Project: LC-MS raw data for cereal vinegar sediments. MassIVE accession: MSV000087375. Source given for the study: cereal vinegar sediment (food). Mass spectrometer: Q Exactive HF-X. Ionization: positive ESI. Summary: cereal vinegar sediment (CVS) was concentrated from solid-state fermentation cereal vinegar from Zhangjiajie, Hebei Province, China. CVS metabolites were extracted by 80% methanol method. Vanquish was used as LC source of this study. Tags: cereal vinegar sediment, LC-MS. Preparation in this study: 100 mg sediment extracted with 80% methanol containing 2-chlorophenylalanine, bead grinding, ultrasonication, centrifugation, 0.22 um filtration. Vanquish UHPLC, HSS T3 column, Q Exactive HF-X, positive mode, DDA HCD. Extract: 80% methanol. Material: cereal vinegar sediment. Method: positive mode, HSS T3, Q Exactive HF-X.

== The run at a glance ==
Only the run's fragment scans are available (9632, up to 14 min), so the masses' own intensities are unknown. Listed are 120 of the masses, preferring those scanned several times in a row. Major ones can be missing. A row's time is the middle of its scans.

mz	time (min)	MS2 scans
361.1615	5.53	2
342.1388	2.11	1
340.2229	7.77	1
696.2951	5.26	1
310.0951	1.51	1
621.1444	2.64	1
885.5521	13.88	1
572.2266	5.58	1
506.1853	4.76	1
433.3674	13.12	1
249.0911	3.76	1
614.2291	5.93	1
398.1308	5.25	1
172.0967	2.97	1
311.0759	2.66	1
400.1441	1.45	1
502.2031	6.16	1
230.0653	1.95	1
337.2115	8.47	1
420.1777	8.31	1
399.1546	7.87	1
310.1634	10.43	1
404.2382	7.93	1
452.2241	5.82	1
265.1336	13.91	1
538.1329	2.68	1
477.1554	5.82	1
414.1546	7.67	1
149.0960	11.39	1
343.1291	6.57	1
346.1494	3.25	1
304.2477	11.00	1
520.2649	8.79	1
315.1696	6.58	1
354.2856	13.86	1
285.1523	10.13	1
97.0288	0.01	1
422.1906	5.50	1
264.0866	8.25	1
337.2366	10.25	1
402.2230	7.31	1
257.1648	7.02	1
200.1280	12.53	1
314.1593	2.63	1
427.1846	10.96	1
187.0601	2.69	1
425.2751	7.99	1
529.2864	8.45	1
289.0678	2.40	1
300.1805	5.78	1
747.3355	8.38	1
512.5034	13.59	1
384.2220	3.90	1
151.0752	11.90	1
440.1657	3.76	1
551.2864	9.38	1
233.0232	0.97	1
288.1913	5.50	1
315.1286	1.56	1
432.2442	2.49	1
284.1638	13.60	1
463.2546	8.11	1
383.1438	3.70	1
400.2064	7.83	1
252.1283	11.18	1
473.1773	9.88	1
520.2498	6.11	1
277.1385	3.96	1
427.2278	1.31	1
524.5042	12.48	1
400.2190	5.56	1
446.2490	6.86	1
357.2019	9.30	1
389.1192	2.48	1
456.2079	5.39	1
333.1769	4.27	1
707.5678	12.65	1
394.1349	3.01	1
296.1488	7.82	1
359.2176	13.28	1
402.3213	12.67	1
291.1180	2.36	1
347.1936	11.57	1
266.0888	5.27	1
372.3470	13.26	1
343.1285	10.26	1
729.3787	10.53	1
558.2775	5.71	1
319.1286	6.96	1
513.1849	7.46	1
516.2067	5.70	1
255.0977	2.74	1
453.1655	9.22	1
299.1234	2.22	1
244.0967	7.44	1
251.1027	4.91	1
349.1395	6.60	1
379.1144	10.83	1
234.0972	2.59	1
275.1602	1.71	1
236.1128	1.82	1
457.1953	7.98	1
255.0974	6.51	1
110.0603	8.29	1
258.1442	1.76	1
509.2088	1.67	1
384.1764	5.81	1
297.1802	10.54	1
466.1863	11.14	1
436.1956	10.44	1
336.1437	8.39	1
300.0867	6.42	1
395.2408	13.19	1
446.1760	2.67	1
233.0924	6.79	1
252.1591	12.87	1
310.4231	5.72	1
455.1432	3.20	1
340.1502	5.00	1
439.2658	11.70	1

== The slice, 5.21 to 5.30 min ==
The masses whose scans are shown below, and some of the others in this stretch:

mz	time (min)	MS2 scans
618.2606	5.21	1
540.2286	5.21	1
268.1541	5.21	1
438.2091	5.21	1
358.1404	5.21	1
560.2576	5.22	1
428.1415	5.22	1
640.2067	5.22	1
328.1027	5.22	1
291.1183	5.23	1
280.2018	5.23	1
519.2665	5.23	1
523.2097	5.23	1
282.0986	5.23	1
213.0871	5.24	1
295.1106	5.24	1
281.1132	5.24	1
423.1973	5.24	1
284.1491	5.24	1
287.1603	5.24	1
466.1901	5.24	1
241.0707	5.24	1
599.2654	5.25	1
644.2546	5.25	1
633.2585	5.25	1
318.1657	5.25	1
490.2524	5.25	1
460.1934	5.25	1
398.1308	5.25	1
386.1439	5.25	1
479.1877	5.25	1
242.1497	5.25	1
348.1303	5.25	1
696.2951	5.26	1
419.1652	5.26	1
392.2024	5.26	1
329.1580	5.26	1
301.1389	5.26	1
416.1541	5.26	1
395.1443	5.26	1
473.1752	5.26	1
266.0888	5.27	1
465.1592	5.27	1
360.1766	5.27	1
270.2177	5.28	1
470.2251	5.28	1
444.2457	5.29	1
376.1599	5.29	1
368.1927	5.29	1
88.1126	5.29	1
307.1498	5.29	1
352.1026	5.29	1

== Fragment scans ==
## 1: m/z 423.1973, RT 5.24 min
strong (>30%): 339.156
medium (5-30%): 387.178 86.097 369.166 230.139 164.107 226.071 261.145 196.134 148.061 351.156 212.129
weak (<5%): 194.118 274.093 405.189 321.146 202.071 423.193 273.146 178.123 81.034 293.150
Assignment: Ion C17H31N2O10+, likely [M+H]+ of C17H30N2O10; structure open. Estimated probability 0.99.
Candidates for C17H30N2O10 [M+H]+, with the chance of each: CC(C)CC(NCC(=O)C(O)C(O)C(O)CO)C(=O)NC(CCC(=O)O)C(=O)O (in silico) (0.14); N-Fructosyl isoleucylglutamate, CCC(C)C(NCC1(O)OCC(O)C(O)C1O)C(=O)NC(CCC(=O)O)C(=O)O (0.05); CCC(C)C(NCC(=O)C(O)C(O)C(O)CO)C(=O)NC(CCC(=O)O)C(=O)O (in silico) (0.03); none of these (0.78)
Peak formulas, by exact mass: 387.178: C17H27N2O8+ loss of 2 H2O; 351.156: C17H23N2O6+; 339.156: C16H23N2O6+; 261.145: C11H21N2O5+; 230.139: C11H20NO4+; 226.071: C10H12NO5+; 212.129: C11H18NO3+; 196.134: C11H18NO2+; 194.118: C11H16NO2+; 164.107: C10H14NO+; 148.061: C5H10NO4+; 86.097: C5H12N+

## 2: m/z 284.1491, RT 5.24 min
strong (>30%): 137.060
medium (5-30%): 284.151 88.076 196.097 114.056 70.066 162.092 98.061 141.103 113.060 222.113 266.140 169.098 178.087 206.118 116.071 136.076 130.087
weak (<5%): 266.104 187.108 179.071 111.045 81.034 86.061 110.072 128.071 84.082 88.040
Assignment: Composition C14H22NO5+; not identified further. Estimated probability 0.97.
Peak formulas, by exact mass: 284.151: C14H22NO5+ (precursor); 266.140: C14H20NO4+ loss of H2O; 222.113: C12H16NO3+ loss of C2H6O2; 206.118: C12H16NO2+ loss of C2H6O3; 196.097: C10H14NO3+ loss of C4H8O2; 178.087: C10H12NO2+; 162.092: C10H12NO+; 137.060: C8H9O2+; 136.076: C8H10NO+; 130.087: C6H12NO2+; 116.071: C5H10NO2+; 114.056: C5H8NO2+; 113.060: C6H9O2+; 98.061: C5H8NO+; 88.076: C4H10NO+; 70.066: C4H8N+

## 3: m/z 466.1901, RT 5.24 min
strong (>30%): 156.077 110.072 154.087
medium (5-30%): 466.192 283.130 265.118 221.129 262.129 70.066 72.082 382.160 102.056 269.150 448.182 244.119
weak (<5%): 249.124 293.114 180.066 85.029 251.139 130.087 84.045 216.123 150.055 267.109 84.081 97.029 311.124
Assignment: By mass alone: 156.077 C6H10N3O2+, 154.087 C8H12NO2+, 110.072 C5H8N3+, 102.056 C4H8NO2+, 72.082 C4H10N+, 70.066 C4H8N+. No confident formula. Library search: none.

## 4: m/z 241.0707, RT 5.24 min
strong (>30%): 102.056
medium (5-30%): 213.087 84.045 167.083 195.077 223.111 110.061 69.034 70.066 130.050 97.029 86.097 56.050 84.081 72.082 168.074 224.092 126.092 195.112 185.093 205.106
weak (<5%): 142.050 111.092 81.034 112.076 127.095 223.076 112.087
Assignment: By mass alone: 167.083 C8H11N2O2+, 130.050 C5H8NO3+, 110.061 C6H8NO+, 102.056 C4H8NO2+, 97.029 C5H5O2+, 84.045 C4H6NO+, 70.066 C4H8N+, 69.034 C4H5O+. No confident formula. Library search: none.

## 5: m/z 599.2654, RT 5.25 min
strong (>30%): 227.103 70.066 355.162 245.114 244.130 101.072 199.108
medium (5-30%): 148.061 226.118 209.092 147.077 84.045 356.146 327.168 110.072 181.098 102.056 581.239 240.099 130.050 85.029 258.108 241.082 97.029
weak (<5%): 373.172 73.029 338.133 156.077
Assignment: Ion C25H39N6O11+, likely [M+H]+ of C25H38N6O11; structure open. Estimated probability 1.00.
Peak formulas, by exact mass: 373.172: C14H29O11+; 327.168: C14H23N4O5+; 245.114: C10H17N2O5+; 244.130: C10H18N3O4+; 241.082: C10H13N2O5+; 240.099: C10H14N3O4+; 227.103: C10H15N2O4+; 226.118: C8H14N6O2+•; 199.108: C9H15N2O3+; 181.098: C9H13N2O2+; 148.061: C5H10NO4+; 147.077: C5H11N2O3+; 130.050: C5H8NO3+; 110.072: C5H8N3+; 102.056: C4H8NO2+; 101.072: C4H9N2O+; 97.029: C5H5O2+; 85.029: C4H5O2+; 84.045: C4H6NO+; 73.029: C3H5O2+; 70.066: C4H8N+

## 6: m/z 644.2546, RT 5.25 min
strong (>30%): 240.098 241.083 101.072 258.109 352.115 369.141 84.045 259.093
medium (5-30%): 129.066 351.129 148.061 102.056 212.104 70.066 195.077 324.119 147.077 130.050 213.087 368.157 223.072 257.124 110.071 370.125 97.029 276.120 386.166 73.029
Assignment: Ion formula probably C25H38N7O13+. Estimated probability 0.77.
Peak formulas, by exact mass: 352.115: C15H18N3O7+; 351.129: C14H23O10+; 324.119: C12H16N6O5+•; 276.120: C10H18N3O6+; 259.093: C10H15N2O6+; 258.109: C10H16N3O5+; 257.124: C9H21O8+; 241.083: C10H13N2O5+; 240.098: C10H14N3O4+; 223.072: C10H11N2O4+; 213.087: C9H13N2O4+; 212.104: C9H14N3O3+; 195.077: C9H11N2O3+; 148.061: C5H10NO4+; 147.077: C5H11N2O3+; 130.050: C5H8NO3+; 129.066: C5H9N2O2+; 110.071: C5H8N3+; 102.056: C4H8NO2+; 101.072: C4H9N2O+; 97.029: C5H5O2+; 84.045: C4H6NO+; 73.029: C3H5O2+; 70.066: C4H8N+

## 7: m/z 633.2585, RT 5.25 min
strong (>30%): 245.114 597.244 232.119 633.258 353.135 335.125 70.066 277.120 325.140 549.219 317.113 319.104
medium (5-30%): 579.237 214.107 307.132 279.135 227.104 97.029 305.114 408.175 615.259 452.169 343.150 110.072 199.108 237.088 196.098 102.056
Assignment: By mass alone: 110.072 C5H8N3+, 102.056 C4H8NO2+, 97.029 C5H5O2+, 70.066 C4H8N+. No confident formula. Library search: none.

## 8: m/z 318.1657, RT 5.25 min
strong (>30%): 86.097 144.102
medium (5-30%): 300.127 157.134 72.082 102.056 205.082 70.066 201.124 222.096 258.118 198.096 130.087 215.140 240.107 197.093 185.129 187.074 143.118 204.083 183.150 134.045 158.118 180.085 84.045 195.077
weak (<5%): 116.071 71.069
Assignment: Ion C13H24N3O6+, likely [M+H]+ of C13H23N3O6; structure open. Estimated probability 1.00.
Peak formulas, by exact mass: 215.140: C10H19N2O3+; 205.082: C7H13N2O5+; 201.124: C9H17N2O3+; 197.093: C9H13N2O3+; 185.129: C9H17N2O2+; 183.150: C10H19N2O+; 158.118: C8H16NO2+; 157.134: C8H17N2O+; 144.102: C7H14NO2+; 143.118: C7H15N2O+; 134.045: C4H8NO4+; 130.087: C6H12NO2+; 116.071: C5H10NO2+; 102.056: C4H8NO2+; 86.097: C5H12N+; 84.045: C4H6NO+; 72.082: C4H10N+; 70.066: C4H8N+

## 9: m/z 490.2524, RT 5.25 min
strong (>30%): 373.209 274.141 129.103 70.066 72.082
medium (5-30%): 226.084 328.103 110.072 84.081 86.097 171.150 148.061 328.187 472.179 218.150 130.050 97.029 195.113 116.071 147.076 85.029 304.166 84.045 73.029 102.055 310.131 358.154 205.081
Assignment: By mass alone: 171.150 C9H19N2O+, 148.061 C5H10NO4+, 130.050 C5H8NO3+, 129.103 C6H13N2O+, 116.071 C5H10NO2+, 110.072 C5H8N3+, 102.055 C4H8NO2+, 97.029 C5H5O2+, 86.097 C5H12N+, 85.029 C4H5O2+, 84.081 C5H10N+, 84.045 C4H6NO+, 73.029 C3H5O2+, 72.082 C4H10N+, 70.066 C4H8N+. No confident formula. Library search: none.

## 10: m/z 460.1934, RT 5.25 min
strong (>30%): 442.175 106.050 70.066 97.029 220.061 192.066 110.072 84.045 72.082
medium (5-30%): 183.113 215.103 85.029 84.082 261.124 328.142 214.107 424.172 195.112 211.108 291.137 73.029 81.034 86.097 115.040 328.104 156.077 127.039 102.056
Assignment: By mass alone: 156.077 C6H10N3O2+, 127.039 C6H7O3+, 115.040 C5H7O3+, 110.072 C5H8N3+, 106.050 C3H8NO3+, 102.056 C4H8NO2+, 97.029 C5H5O2+, 86.097 C5H12N+, 85.029 C4H5O2+, 84.082 C5H10N+, 84.045 C4H6NO+, 81.034 C5H5O+, 73.029 C3H5O2+, 72.082 C4H10N+, 70.066 C4H8N+. No confident formula. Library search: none.

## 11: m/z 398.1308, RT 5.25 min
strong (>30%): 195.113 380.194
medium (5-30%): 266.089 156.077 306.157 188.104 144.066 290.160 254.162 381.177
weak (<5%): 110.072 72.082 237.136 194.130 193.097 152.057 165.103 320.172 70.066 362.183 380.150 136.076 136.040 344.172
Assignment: By mass alone: 156.077 C6H10N3O2+, 144.066 C6H10NO3+. No confident formula. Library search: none.

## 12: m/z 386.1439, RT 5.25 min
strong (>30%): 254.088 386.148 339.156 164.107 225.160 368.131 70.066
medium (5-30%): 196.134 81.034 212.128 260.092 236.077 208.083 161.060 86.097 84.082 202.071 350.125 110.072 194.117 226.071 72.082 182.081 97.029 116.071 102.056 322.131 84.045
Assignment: Neutral losses: 2 H2O to 350.125. By mass alone: 164.107 C10H14NO+, 116.071 C5H10NO2+, 110.072 C5H8N3+, 102.056 C4H8NO2+, 97.029 C5H5O2+, 86.097 C5H12N+, 84.082 C5H10N+, 84.045 C4H6NO+, 81.034 C5H5O+, 72.082 C4H10N+, 70.066 C4H8N+. No confident formula. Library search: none.

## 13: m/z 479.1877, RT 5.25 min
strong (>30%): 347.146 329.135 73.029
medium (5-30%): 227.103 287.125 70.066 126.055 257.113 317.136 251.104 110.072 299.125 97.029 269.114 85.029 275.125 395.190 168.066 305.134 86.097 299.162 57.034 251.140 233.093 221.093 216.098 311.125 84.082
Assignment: Neutral losses: C6H10O5 to 317.136, C6H12O6 to 299.125. By mass alone: 168.066 C8H10NO3+, 126.055 C6H8NO2+, 110.072 C5H8N3+, 97.029 C5H5O2+, 85.029 C4H5O2+, 84.082 C5H10N+, 73.029 C3H5O2+, 57.034 C3H5O+. No confident formula. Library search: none.

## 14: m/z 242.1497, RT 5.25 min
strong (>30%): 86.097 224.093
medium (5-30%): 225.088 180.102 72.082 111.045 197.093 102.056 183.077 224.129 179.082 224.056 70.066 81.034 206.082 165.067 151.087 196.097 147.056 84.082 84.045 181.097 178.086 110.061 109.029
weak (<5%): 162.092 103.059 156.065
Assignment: Composition C11H20N3O3+; not identified further. Another ion of the same compound would help confirm this. Estimated probability 0.92.
Peak formulas, by exact mass: 197.093: C9H13N2O3+ loss of C2H7N; 183.077: C8H11N2O3+ loss of C3H9N; 180.102: C10H14NO2+ loss of CH6N2O; 179.082: C9H11N2O2+; 178.086: C10H12NO2+; 165.067: C8H9N2O2+; 162.092: C10H12NO+; 151.087: C8H11N2O+ loss of C3H9NO2; 147.056: C8H7N2O+; 111.045: C6H7O2+; 110.061: C6H8NO+; 109.029: C6H5O2+; 102.056: C4H8NO2+; 86.097: C5H12N+; 84.082: C5H10N+; 84.045: C4H6NO+; 81.034: C5H5O+; 72.082: C4H10N+; 70.066: C4H8N+

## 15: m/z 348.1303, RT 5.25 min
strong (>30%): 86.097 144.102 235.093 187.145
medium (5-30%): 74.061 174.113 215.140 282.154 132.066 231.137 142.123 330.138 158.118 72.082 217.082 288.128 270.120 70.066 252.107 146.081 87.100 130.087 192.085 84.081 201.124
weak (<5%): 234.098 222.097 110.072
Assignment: By mass alone: 174.113 C8H16NO3+, 158.118 C8H16NO2+, 146.081 C6H12NO3+, 144.102 C7H14NO2+, 142.123 C8H16NO+, 132.066 C5H10NO3+, 130.087 C6H12NO2+, 86.097 C5H12N+, 84.081 C5H10N+, 74.061 C3H8NO+, 72.082 C4H10N+, 70.066 C4H8N+. No confident formula. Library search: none.

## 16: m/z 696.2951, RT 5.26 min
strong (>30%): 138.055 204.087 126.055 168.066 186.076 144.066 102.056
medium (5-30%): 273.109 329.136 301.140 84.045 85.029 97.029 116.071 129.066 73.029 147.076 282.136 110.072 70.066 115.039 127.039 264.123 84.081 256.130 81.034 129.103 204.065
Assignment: Composition C27H46N5O16+; not identified further. Estimated probability 1.00.
Peak formulas, by exact mass: 329.136: C14H21N2O7+; 301.140: C13H21N2O6+; 273.109: C11H17N2O6+; 256.130: C11H18N3O4+; 204.087: C8H14NO5+; 186.076: C8H12NO4+; 168.066: C8H10NO3+; 147.076: C5H11N2O3+; 144.066: C6H10NO3+; 138.055: C7H8NO2+; 129.103: C6H13N2O+; 129.066: C5H9N2O2+; 127.039: C6H7O3+; 126.055: C6H8NO2+; 116.071: C5H10NO2+; 115.039: C5H7O3+; 110.072: C5H8N3+; 102.056: C4H8NO2+; 97.029: C5H5O2+; 85.029: C4H5O2+; 84.081: C5H10N+; 84.045: C4H6NO+; 81.034: C5H5O+; 73.029: C3H5O2+; 70.066: C4H8N+

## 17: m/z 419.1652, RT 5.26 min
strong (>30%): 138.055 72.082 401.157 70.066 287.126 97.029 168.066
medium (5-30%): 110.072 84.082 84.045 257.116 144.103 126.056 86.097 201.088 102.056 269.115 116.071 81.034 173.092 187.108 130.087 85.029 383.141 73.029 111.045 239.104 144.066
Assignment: Ion formula probably C17H27N2O10+. Another ion of the same compound would help confirm this. Estimated probability 0.89.
Peak formulas, by exact mass: 401.157: C17H25N2O9+ loss of H2O; 287.126: C12H19N2O6+; 269.115: C12H17N2O5+; 239.104: C11H15N2O4+; 201.088: C8H13N2O4+; 187.108: C8H15N2O3+; 173.092: C7H13N2O3+; 168.066: C8H10NO3+; 144.103: C7H14NO2+; 144.066: C6H10NO3+; 138.055: C7H8NO2+; 130.087: C6H12NO2+; 126.056: C6H8NO2+; 116.071: C5H10NO2+; 111.045: C6H7O2+; 102.056: C4H8NO2+; 97.029: C5H5O2+; 86.097: C5H12N+; 85.029: C4H5O2+; 84.082: C5H10N+; 84.045: C4H6NO+; 81.034: C5H5O+; 73.029: C3H5O2+; 72.082: C4H10N+; 70.066: C4H8N+

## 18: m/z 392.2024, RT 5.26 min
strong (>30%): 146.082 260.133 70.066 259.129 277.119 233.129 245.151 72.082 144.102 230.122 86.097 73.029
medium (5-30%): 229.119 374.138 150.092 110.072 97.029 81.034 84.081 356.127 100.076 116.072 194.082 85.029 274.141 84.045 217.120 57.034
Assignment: By mass alone: 150.092 C9H12NO+, 146.082 C6H12NO3+, 144.102 C7H14NO2+, 116.072 C5H10NO2+, 110.072 C5H8N3+, 100.076 C5H10NO+, 97.029 C5H5O2+, 86.097 C5H12N+, 85.029 C4H5O2+, 84.081 C5H10N+, 84.045 C4H6NO+, 81.034 C5H5O+, 73.029 C3H5O2+, 72.082 C4H10N+, 70.066 C4H8N+. No confident formula. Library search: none.

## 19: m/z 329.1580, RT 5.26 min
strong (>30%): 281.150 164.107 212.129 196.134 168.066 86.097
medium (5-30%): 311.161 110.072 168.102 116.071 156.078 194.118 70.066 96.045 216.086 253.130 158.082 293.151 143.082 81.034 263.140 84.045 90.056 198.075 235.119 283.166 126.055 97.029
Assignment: By mass alone: 168.066 C8H10NO3+, 164.107 C10H14NO+, 158.082 C7H12NO3+, 156.078 C6H10N3O2+, 143.082 C6H11N2O2+, 126.055 C6H8NO2+, 116.071 C5H10NO2+, 110.072 C5H8N3+, 97.029 C5H5O2+, 96.045 C5H6NO+, 90.056 C3H8NO2+, 86.097 C5H12N+, 84.045 C4H6NO+, 81.034 C5H5O+, 70.066 C4H8N+. No confident formula. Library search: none.

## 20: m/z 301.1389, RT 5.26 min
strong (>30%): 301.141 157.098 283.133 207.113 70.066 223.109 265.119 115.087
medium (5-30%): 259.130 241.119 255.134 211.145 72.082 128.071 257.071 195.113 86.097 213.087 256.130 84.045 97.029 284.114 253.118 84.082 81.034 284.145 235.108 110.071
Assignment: Composition C13H21N2O6+; not identified further. Estimated probability 0.97.
Peak formulas, by exact mass: 301.141: C13H21N2O6+ (precursor); 284.114: C13H18NO6+ loss of NH3; 265.119: C13H17N2O4+ loss of 2 H2O; 259.130: C11H19N2O5+ loss of C2H2O; 241.119: C11H17N2O4+ loss of C2H4O2; 223.109: C11H15N2O3+ loss of C2H6O3; 211.145: C11H19N2O2+ loss of C2H2O4; 207.113: C11H15N2O2+ loss of C2H6O4; 195.113: C10H15N2O2+; 157.098: C7H13N2O2+; 128.071: C6H10NO2+; 115.087: C5H11N2O+; 97.029: C5H5O2+; 86.097: C5H12N+; 84.082: C5H10N+; 84.045: C4H6NO+; 81.034: C5H5O+; 72.082: C4H10N+; 70.066: C4H8N+

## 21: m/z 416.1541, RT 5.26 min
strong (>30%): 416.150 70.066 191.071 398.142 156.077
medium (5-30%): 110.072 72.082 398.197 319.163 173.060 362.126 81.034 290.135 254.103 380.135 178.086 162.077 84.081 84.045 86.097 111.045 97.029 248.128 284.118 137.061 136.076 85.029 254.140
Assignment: Neutral losses: 2 H2O to 380.135, C6H10O5 to 254.103. By mass alone: 156.077 C6H10N3O2+, 137.061 C8H9O2+, 136.076 C8H10NO+, 111.045 C6H7O2+, 110.072 C5H8N3+, 97.029 C5H5O2+, 86.097 C5H12N+, 85.029 C4H5O2+, 84.081 C5H10N+, 84.045 C4H6NO+, 81.034 C5H5O+, 72.082 C4H10N+, 70.066 C4H8N+. No confident formula. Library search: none.

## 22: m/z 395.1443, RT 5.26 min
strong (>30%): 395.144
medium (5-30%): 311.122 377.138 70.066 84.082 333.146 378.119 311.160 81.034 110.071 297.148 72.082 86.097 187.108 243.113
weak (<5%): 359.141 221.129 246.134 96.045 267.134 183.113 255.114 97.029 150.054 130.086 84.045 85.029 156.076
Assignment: Neutral losses: NH3 to 378.119. By mass alone: 97.029 C5H5O2+, 96.045 C5H6NO+, 86.097 C5H12N+, 85.029 C4H5O2+, 84.082 C5H10N+, 84.045 C4H6NO+, 81.034 C5H5O+, 72.082 C4H10N+, 70.066 C4H8N+. Ranked ion formulas (unconfirmed): C19H27N2O3S2+, score 0.26. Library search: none.

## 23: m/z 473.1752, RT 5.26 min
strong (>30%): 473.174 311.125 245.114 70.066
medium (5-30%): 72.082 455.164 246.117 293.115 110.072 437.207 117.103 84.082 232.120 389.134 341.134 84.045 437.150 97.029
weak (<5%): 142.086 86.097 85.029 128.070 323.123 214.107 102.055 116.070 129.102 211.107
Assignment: Neutral losses: C5H8O4 to 341.134, C6H10O5 to 311.125, C6H12O6 to 293.115. By mass alone: 117.103 C5H13N2O+, 110.072 C5H8N3+, 97.029 C5H5O2+, 86.097 C5H12N+, 85.029 C4H5O2+, 84.082 C5H10N+, 84.045 C4H6NO+, 72.082 C4H10N+, 70.066 C4H8N+. No confident formula. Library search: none.

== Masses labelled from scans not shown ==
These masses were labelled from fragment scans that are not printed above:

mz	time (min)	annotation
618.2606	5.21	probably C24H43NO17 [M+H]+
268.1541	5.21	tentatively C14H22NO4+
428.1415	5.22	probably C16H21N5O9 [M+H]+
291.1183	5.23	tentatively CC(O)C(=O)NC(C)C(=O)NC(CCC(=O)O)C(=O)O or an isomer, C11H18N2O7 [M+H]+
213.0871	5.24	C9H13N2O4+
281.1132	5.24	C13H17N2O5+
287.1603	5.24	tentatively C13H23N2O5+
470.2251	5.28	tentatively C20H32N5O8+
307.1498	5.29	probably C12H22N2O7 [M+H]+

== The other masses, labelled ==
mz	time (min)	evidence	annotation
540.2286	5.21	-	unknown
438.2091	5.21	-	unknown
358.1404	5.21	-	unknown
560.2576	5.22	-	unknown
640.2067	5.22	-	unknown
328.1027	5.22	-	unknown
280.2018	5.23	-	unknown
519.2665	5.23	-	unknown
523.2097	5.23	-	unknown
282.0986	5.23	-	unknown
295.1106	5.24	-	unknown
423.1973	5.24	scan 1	probably C17H30N2O10 [M+H]+
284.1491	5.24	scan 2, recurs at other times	C14H22NO5+ (perhaps background, or a peak's tail)
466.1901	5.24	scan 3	unknown
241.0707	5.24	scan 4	unknown
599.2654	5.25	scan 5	probably C25H38N6O11 [M+H]+
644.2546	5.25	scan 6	tentatively C25H38N7O13+
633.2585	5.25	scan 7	unknown
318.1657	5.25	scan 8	probably C13H23N3O6 [M+H]+
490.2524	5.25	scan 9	unknown
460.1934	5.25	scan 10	unknown
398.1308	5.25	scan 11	unknown
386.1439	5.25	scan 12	unknown
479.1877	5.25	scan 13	unknown
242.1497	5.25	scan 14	probably C11H20N3O3+
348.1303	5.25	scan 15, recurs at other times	unknown (perhaps background, or a peak's tail)
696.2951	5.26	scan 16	C27H46N5O16+
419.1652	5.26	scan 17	tentatively C17H27N2O10+
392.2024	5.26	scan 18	unknown
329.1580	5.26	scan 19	unknown
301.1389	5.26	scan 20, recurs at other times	C13H21N2O6+ (perhaps background, or a peak's tail)
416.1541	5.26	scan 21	unknown
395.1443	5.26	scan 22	unknown
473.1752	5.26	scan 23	unknown
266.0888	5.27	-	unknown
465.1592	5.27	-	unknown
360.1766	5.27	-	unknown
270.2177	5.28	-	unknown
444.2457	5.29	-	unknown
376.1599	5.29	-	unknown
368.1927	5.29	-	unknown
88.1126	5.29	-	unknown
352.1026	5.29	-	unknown